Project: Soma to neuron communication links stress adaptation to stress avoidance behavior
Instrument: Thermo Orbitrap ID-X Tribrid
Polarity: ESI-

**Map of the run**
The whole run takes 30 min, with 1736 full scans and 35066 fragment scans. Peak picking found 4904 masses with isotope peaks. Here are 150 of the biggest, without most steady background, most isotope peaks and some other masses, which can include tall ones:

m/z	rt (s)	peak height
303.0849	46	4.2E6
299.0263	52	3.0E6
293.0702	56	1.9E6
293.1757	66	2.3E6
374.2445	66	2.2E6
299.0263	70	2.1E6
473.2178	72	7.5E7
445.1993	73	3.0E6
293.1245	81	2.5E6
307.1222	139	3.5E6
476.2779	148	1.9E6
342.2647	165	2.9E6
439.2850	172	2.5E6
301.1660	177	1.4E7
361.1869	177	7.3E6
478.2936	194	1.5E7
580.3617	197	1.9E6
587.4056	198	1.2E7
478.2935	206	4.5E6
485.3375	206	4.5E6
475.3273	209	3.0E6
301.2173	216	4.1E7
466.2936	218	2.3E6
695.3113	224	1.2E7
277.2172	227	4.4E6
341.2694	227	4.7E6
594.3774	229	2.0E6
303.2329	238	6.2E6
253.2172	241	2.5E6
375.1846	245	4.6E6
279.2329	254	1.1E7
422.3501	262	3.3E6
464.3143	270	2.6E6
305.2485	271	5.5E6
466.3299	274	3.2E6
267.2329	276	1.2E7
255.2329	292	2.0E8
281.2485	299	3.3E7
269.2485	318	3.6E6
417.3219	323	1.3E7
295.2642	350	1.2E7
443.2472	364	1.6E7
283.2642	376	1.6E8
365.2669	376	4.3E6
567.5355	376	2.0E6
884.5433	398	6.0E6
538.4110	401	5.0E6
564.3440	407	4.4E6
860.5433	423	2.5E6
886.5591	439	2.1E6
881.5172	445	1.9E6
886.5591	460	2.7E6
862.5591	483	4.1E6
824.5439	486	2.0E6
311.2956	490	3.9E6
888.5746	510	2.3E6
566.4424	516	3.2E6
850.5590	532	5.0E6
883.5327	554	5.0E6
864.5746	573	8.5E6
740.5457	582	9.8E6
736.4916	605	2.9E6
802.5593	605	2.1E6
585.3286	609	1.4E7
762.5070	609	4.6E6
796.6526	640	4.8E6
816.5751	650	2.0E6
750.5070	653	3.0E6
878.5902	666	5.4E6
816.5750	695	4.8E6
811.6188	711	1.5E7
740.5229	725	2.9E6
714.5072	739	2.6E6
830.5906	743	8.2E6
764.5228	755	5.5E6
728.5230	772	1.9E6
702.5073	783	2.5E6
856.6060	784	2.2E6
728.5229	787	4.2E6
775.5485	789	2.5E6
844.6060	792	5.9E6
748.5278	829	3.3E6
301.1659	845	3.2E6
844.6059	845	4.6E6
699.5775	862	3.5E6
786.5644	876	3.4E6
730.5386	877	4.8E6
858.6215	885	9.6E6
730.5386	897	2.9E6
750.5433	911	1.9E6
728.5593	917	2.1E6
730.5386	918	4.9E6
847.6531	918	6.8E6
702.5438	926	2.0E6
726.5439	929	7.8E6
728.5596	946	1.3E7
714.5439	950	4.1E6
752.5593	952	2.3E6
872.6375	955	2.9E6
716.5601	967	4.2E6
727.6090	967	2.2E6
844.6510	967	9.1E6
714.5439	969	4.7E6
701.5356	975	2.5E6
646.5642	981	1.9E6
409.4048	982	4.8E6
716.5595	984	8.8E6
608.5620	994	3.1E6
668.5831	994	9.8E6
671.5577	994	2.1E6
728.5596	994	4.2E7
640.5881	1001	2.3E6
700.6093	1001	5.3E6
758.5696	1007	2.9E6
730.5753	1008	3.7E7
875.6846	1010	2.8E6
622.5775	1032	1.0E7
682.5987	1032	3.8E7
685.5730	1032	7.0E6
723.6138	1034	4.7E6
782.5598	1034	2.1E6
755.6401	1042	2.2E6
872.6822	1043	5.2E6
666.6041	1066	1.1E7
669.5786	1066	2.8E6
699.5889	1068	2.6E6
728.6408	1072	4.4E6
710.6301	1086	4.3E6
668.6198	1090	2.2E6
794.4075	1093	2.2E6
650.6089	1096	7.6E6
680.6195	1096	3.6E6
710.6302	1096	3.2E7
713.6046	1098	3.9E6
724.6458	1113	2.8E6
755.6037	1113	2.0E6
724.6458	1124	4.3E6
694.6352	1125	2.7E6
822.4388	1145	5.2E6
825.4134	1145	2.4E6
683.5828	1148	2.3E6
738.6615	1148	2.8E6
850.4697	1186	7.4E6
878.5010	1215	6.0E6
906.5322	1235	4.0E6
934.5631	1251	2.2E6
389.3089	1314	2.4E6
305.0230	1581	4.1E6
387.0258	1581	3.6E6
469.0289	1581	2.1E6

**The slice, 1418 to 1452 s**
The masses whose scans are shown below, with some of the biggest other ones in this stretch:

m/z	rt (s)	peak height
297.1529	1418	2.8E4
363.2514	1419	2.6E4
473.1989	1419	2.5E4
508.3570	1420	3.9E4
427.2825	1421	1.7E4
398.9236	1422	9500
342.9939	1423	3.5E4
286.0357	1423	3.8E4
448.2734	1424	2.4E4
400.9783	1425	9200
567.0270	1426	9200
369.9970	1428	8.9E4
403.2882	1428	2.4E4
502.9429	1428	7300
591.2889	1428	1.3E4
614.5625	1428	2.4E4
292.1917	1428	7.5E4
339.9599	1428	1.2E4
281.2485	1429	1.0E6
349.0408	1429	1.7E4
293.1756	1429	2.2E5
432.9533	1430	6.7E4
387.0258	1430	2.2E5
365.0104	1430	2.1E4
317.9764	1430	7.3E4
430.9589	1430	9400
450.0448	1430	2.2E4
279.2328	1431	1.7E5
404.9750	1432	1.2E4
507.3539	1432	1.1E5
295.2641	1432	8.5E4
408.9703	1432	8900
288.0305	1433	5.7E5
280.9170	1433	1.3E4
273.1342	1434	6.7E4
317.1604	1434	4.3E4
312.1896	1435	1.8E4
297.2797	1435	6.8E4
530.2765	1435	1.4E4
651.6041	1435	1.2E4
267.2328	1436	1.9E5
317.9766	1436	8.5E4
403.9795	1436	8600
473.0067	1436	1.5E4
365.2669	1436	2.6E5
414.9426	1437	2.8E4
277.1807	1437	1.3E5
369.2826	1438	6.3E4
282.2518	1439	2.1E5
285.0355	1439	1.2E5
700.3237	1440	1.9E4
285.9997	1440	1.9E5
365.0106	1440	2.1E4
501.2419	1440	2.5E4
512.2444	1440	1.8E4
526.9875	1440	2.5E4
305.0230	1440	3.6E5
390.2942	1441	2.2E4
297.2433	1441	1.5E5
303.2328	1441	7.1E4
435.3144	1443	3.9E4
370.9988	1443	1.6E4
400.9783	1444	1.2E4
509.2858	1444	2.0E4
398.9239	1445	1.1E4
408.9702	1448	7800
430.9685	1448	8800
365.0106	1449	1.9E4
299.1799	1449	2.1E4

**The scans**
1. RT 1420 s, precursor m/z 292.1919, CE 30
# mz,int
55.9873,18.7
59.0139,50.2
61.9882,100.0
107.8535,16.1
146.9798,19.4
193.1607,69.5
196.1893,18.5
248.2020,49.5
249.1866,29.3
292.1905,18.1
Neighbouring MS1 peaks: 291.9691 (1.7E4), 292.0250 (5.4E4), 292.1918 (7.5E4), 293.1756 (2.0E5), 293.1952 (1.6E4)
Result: Ion formula probably C17H26NO3-. Another ion of the same compound would help confirm this. The spectrum may be mixed.
Fragment ions: 59.0139 = C2H3O2-; 193.1607 = C13H21O- (loss of C4H5NO2); 248.2020 = C16H26NO- (loss of CO2); 249.1866 = C16H25O2- (loss of HNCO); 292.1905 = C17H26NO3- precursor

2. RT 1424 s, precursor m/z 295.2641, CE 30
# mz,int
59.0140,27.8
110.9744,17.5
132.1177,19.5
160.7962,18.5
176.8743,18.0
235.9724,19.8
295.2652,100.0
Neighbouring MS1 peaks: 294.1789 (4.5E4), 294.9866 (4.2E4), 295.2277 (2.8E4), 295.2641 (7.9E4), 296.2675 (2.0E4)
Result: Ion formula probably C19H35O2-. This scan alone may not settle the call.

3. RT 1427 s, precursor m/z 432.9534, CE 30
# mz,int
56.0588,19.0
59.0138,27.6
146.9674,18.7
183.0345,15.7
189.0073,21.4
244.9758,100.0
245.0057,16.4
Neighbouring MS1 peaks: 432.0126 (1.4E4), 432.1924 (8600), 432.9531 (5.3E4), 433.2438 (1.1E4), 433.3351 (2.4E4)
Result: Reads as inorganic or metal-containing ion. This scan alone may not settle the call.

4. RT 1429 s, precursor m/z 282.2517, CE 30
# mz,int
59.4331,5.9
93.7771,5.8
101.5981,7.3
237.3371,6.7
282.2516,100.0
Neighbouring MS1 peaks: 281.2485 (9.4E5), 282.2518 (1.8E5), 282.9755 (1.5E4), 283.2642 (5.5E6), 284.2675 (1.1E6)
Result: Ion formula probably C18H33O2-. What was isolated is the M+1 isotope of that ion.

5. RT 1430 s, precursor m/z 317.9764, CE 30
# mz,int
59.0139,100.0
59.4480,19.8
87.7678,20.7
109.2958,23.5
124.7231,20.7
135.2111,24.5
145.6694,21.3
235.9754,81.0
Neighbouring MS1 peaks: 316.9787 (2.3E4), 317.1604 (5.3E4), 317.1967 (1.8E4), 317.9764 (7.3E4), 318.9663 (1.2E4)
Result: Reads as salt cluster ion (C6H11NO8PNaK-).

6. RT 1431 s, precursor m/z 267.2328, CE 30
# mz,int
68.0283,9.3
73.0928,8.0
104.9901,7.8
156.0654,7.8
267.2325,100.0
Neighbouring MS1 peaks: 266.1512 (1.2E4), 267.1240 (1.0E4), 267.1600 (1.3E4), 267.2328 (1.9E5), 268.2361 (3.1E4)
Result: Ion formula probably C17H31O2-.

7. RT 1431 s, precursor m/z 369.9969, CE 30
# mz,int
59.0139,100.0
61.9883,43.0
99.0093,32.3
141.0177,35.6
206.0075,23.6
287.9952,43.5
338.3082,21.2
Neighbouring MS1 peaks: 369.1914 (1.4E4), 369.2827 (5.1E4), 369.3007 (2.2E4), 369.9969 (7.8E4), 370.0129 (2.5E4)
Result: Reads as magnesium adduct ion (MgC16H9NO6Cl-). The spectrum may be mixed.

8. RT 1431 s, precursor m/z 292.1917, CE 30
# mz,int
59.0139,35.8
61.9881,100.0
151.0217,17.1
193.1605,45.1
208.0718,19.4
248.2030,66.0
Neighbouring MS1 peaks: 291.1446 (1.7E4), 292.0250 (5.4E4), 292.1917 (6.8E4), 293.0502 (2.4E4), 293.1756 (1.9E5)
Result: Ion formula probably C17H26NO3-. Another ion of the same compound would help confirm this. The spectrum may be mixed.
Fragment ions: 59.0139 = C2H3O2-; 193.1605 = C13H21O- (loss of C4H5NO2)

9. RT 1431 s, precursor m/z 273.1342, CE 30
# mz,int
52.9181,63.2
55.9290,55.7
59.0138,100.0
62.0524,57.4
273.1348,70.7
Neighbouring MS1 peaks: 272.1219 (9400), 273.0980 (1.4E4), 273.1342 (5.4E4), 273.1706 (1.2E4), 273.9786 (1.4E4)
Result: Ion formula probably C13H21O6-. Some main peaks are unassigned, so the spectrum may be mixed.

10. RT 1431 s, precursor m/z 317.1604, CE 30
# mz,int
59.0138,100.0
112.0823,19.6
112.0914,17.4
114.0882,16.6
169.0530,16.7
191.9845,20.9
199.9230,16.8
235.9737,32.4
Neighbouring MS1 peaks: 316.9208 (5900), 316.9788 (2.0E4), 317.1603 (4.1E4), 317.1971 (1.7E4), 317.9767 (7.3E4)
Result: Ion formula probably C15H25O7-. This scan alone may not settle the call. Some main peaks are unassigned, so the spectrum may be mixed. The spectrum may be mixed.

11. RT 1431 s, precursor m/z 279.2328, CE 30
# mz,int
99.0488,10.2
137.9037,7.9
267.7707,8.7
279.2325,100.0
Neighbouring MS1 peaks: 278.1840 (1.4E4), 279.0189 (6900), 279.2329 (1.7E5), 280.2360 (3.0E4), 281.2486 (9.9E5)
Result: Ion formula probably C18H31O2-.

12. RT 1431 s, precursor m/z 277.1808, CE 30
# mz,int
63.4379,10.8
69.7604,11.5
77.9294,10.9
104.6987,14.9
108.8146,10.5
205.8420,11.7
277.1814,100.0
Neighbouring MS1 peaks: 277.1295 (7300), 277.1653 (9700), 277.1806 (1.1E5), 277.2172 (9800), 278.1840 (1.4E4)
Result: Ion formula C17H25O3-; adduct and structure open. This scan alone may not settle the call.

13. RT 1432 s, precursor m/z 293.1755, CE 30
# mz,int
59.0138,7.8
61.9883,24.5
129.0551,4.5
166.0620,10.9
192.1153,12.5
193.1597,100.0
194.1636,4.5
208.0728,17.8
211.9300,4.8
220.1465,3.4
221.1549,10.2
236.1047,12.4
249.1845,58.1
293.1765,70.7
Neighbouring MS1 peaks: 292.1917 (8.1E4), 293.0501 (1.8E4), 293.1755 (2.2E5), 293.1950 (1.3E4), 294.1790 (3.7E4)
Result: Ion formula C17H25O4-; adduct and structure open. This scan alone may not settle the call.
Fragment ions: 59.0138 = C2H3O2-; 129.0551 = C6H9O3-; 192.1153 = C12H16O2-•; 193.1597 = C13H21O-; 221.1549 = C14H21O2- (loss of C3H4O2); 236.1047 = C13H16O4-•; 293.1765 = C17H25O4- precursor

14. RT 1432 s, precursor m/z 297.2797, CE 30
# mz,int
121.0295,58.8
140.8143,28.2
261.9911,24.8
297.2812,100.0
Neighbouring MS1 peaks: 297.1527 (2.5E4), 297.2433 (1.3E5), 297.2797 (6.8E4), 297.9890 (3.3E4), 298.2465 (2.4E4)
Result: Ion formula C19H37O2-; adduct and structure open. The spectrum may be mixed.

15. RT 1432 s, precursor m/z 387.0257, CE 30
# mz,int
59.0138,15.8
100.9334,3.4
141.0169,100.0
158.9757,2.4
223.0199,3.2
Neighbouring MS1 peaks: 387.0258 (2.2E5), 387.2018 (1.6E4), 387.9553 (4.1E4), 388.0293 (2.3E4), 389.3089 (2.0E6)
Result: Reads as salt cluster ion (C10H15O10Na4-).

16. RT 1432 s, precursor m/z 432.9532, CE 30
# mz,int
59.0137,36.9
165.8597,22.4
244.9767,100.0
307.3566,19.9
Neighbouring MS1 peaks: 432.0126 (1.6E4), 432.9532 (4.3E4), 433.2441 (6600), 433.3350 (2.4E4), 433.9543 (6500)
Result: Reads as inorganic or metal-containing ion. This scan alone may not settle the call.

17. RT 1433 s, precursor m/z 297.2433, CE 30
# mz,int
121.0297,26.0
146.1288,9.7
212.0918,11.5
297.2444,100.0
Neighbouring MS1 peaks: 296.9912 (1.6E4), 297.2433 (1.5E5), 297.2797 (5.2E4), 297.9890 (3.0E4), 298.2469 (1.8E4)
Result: Ion formula probably C18H33O3-.

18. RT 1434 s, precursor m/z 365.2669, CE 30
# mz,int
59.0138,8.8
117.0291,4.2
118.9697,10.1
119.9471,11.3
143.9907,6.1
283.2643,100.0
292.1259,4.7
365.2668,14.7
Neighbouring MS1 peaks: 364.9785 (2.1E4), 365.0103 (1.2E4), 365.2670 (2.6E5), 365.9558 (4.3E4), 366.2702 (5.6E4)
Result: Ion formula probably C20H38NaO4-. Another ion of the same compound would help confirm this.
Fragment ions: 59.0138 = C2H3O2-; 283.2643 = C18H35O2- (loss of C2H3NaO2); 365.2668 = C20H38NaO4- precursor

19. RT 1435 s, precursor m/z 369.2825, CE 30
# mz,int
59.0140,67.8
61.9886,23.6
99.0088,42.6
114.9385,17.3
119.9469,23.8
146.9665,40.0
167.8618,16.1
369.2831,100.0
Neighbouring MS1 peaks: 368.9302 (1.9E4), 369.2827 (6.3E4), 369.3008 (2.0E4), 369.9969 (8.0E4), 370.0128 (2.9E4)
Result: No annotation. The spectrum may be mixed.

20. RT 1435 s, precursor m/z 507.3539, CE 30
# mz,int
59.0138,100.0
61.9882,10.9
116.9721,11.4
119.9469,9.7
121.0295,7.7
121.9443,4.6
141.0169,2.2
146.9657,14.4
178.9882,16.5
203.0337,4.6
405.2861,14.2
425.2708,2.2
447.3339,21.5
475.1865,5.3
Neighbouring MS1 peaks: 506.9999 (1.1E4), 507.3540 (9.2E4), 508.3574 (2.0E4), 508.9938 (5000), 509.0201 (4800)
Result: Precursor loses C2H4O2 to 447.3339.

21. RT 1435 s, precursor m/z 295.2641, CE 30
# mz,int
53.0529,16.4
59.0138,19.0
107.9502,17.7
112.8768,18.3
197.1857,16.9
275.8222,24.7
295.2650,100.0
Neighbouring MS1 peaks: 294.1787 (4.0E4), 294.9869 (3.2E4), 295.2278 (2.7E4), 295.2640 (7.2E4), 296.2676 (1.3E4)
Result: Ion formula probably C19H35O2-. This scan alone may not settle the call. The spectrum may be mixed.

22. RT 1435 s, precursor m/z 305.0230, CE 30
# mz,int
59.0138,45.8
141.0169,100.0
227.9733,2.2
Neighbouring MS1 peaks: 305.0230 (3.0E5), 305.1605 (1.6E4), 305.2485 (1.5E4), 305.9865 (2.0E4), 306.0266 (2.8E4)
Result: Reads as salt cluster ion (C8H12O8Na3-).

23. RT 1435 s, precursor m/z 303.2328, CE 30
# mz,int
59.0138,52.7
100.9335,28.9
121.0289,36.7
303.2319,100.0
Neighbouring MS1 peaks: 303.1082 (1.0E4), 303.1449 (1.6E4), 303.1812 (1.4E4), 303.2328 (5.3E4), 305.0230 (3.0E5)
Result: Ion formula probably C20H31O2-. The spectrum may be mixed.
Fragment ions: 59.0138 = C2H3O2-; 121.0289 = C7H5O2-; 303.2319 = C20H31O2- precursor

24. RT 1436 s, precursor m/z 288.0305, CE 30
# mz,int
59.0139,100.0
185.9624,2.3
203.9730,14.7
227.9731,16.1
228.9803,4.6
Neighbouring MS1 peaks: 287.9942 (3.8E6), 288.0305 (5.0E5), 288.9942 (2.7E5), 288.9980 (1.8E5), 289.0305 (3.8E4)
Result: Ranked ion formulas (unconfirmed): C7H15NO7PS-, score 0.10. The spectrum may be mixed.

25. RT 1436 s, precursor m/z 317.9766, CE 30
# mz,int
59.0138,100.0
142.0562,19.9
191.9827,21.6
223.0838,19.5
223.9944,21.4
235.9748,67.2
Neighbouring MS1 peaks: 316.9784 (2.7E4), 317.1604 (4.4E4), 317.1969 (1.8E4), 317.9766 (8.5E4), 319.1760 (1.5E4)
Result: Reads as salt cluster ion (C6H11NO8PNaK-). This scan alone may not settle the call.

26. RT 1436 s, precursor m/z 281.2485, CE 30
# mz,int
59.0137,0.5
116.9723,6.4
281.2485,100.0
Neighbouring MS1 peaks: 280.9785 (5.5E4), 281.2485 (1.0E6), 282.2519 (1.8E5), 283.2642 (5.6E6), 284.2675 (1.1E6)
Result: Ion formula probably C18H33O2-.

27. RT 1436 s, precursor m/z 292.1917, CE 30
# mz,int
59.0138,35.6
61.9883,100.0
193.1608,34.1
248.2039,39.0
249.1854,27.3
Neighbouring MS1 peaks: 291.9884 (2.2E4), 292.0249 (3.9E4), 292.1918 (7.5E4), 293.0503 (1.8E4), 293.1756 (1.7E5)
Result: Ion formula probably C17H26NO3-. Another ion of the same compound would help confirm this. The spectrum may be mixed.
Fragment ions: 59.0138 = C2H3O2-; 193.1608 = C13H21O- (loss of C4H5NO2); 249.1854 = C16H25O2- (loss of HNCO)

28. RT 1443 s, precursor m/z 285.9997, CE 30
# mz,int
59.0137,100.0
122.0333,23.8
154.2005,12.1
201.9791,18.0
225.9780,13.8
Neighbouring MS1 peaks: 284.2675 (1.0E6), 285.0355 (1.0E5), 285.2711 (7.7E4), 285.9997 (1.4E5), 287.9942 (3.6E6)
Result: Precursor loses C2H4O2 to 225.9780. Ranked ion formulas (unconfirmed): C7H10Cl2N3O5-, score 0.12; C6H10ClN3O6P-, score 0.12.

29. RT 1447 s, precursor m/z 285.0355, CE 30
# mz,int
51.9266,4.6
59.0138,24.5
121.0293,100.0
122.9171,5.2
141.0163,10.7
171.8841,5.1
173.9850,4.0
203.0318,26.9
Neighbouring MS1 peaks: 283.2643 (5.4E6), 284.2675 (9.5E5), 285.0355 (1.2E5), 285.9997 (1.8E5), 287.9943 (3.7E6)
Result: Ranked ion formulas (unconfirmed): C10H9N2O8-, score 0.33. The spectrum may be mixed.

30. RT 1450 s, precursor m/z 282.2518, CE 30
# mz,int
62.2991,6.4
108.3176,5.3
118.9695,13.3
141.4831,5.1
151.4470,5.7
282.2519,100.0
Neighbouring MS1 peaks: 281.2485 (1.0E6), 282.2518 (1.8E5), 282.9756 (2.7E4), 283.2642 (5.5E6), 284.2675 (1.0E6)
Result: Ion formula probably C18H33O2-. What was isolated is the M+1 isotope of that ion.

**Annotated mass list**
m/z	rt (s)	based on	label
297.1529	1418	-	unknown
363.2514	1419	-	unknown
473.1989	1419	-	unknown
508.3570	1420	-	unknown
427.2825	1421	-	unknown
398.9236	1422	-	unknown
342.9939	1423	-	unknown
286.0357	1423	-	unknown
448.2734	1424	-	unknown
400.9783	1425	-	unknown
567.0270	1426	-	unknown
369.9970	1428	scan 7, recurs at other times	probably a magnesium adduct ion (perhaps background, or a peak's tail)
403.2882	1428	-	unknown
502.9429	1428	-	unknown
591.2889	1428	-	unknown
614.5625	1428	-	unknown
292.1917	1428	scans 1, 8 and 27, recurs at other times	tentatively C17H26NO3- (the spectrum may be mixed) (perhaps background, or a peak's tail)
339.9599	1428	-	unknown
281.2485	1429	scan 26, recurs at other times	tentatively C18H33O2- (perhaps background, or a peak's tail)
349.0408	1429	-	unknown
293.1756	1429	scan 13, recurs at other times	probably C17H25O4- (perhaps background, or a peak's tail)
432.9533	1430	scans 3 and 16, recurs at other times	probably an inorganic or metal-containing ion (perhaps background, or a peak's tail)
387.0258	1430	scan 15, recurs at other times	probably a salt cluster ion (perhaps background, or a peak's tail)
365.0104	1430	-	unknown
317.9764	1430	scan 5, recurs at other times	probably a salt cluster ion (perhaps background, or a peak's tail)
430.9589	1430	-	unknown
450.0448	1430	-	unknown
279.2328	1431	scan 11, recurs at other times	tentatively C18H31O2- (perhaps background, or a peak's tail)
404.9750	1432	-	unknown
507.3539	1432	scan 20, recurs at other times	unknown (perhaps background, or a peak's tail)
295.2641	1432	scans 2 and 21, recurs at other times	tentatively C19H35O2- (perhaps background, or a peak's tail)
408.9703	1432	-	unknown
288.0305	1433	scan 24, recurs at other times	unknown (perhaps background, or a peak's tail)
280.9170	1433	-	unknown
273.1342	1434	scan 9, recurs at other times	tentatively C13H21O6- (the spectrum may be mixed) (perhaps background, or a peak's tail)
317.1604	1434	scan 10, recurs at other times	tentatively C15H25O7- (the spectrum may be mixed) (perhaps background, or a peak's tail)
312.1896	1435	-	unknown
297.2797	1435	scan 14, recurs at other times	probably C19H37O2- (the spectrum may be mixed) (perhaps background, or a peak's tail)
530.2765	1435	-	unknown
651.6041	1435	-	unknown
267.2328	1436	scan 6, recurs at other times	tentatively C17H31O2- (perhaps background, or a peak's tail)
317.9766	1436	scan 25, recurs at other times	probably a salt cluster ion (perhaps background, or a peak's tail)
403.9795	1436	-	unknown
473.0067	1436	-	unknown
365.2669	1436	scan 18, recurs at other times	tentatively C20H38NaO4- (perhaps background, or a peak's tail)
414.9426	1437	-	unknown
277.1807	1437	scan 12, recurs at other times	probably C17H25O3- (perhaps background, or a peak's tail)
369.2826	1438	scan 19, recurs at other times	unknown (perhaps background, or a peak's tail)
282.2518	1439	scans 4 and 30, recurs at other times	perhaps an isotope peak of C18H33O2- (perhaps background, or a peak's tail)
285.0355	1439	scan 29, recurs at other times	unknown (perhaps background, or a peak's tail)
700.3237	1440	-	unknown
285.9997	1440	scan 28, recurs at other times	unknown (perhaps background, or a peak's tail)
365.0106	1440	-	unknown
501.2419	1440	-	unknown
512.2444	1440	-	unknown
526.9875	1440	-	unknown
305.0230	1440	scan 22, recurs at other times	probably a salt cluster ion (perhaps background, or a peak's tail)
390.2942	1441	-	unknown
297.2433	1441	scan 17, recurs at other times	tentatively C18H33O3- (perhaps background, or a peak's tail)
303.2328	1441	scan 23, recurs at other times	tentatively C20H31O2- (the spectrum may be mixed) (perhaps background, or a peak's tail)
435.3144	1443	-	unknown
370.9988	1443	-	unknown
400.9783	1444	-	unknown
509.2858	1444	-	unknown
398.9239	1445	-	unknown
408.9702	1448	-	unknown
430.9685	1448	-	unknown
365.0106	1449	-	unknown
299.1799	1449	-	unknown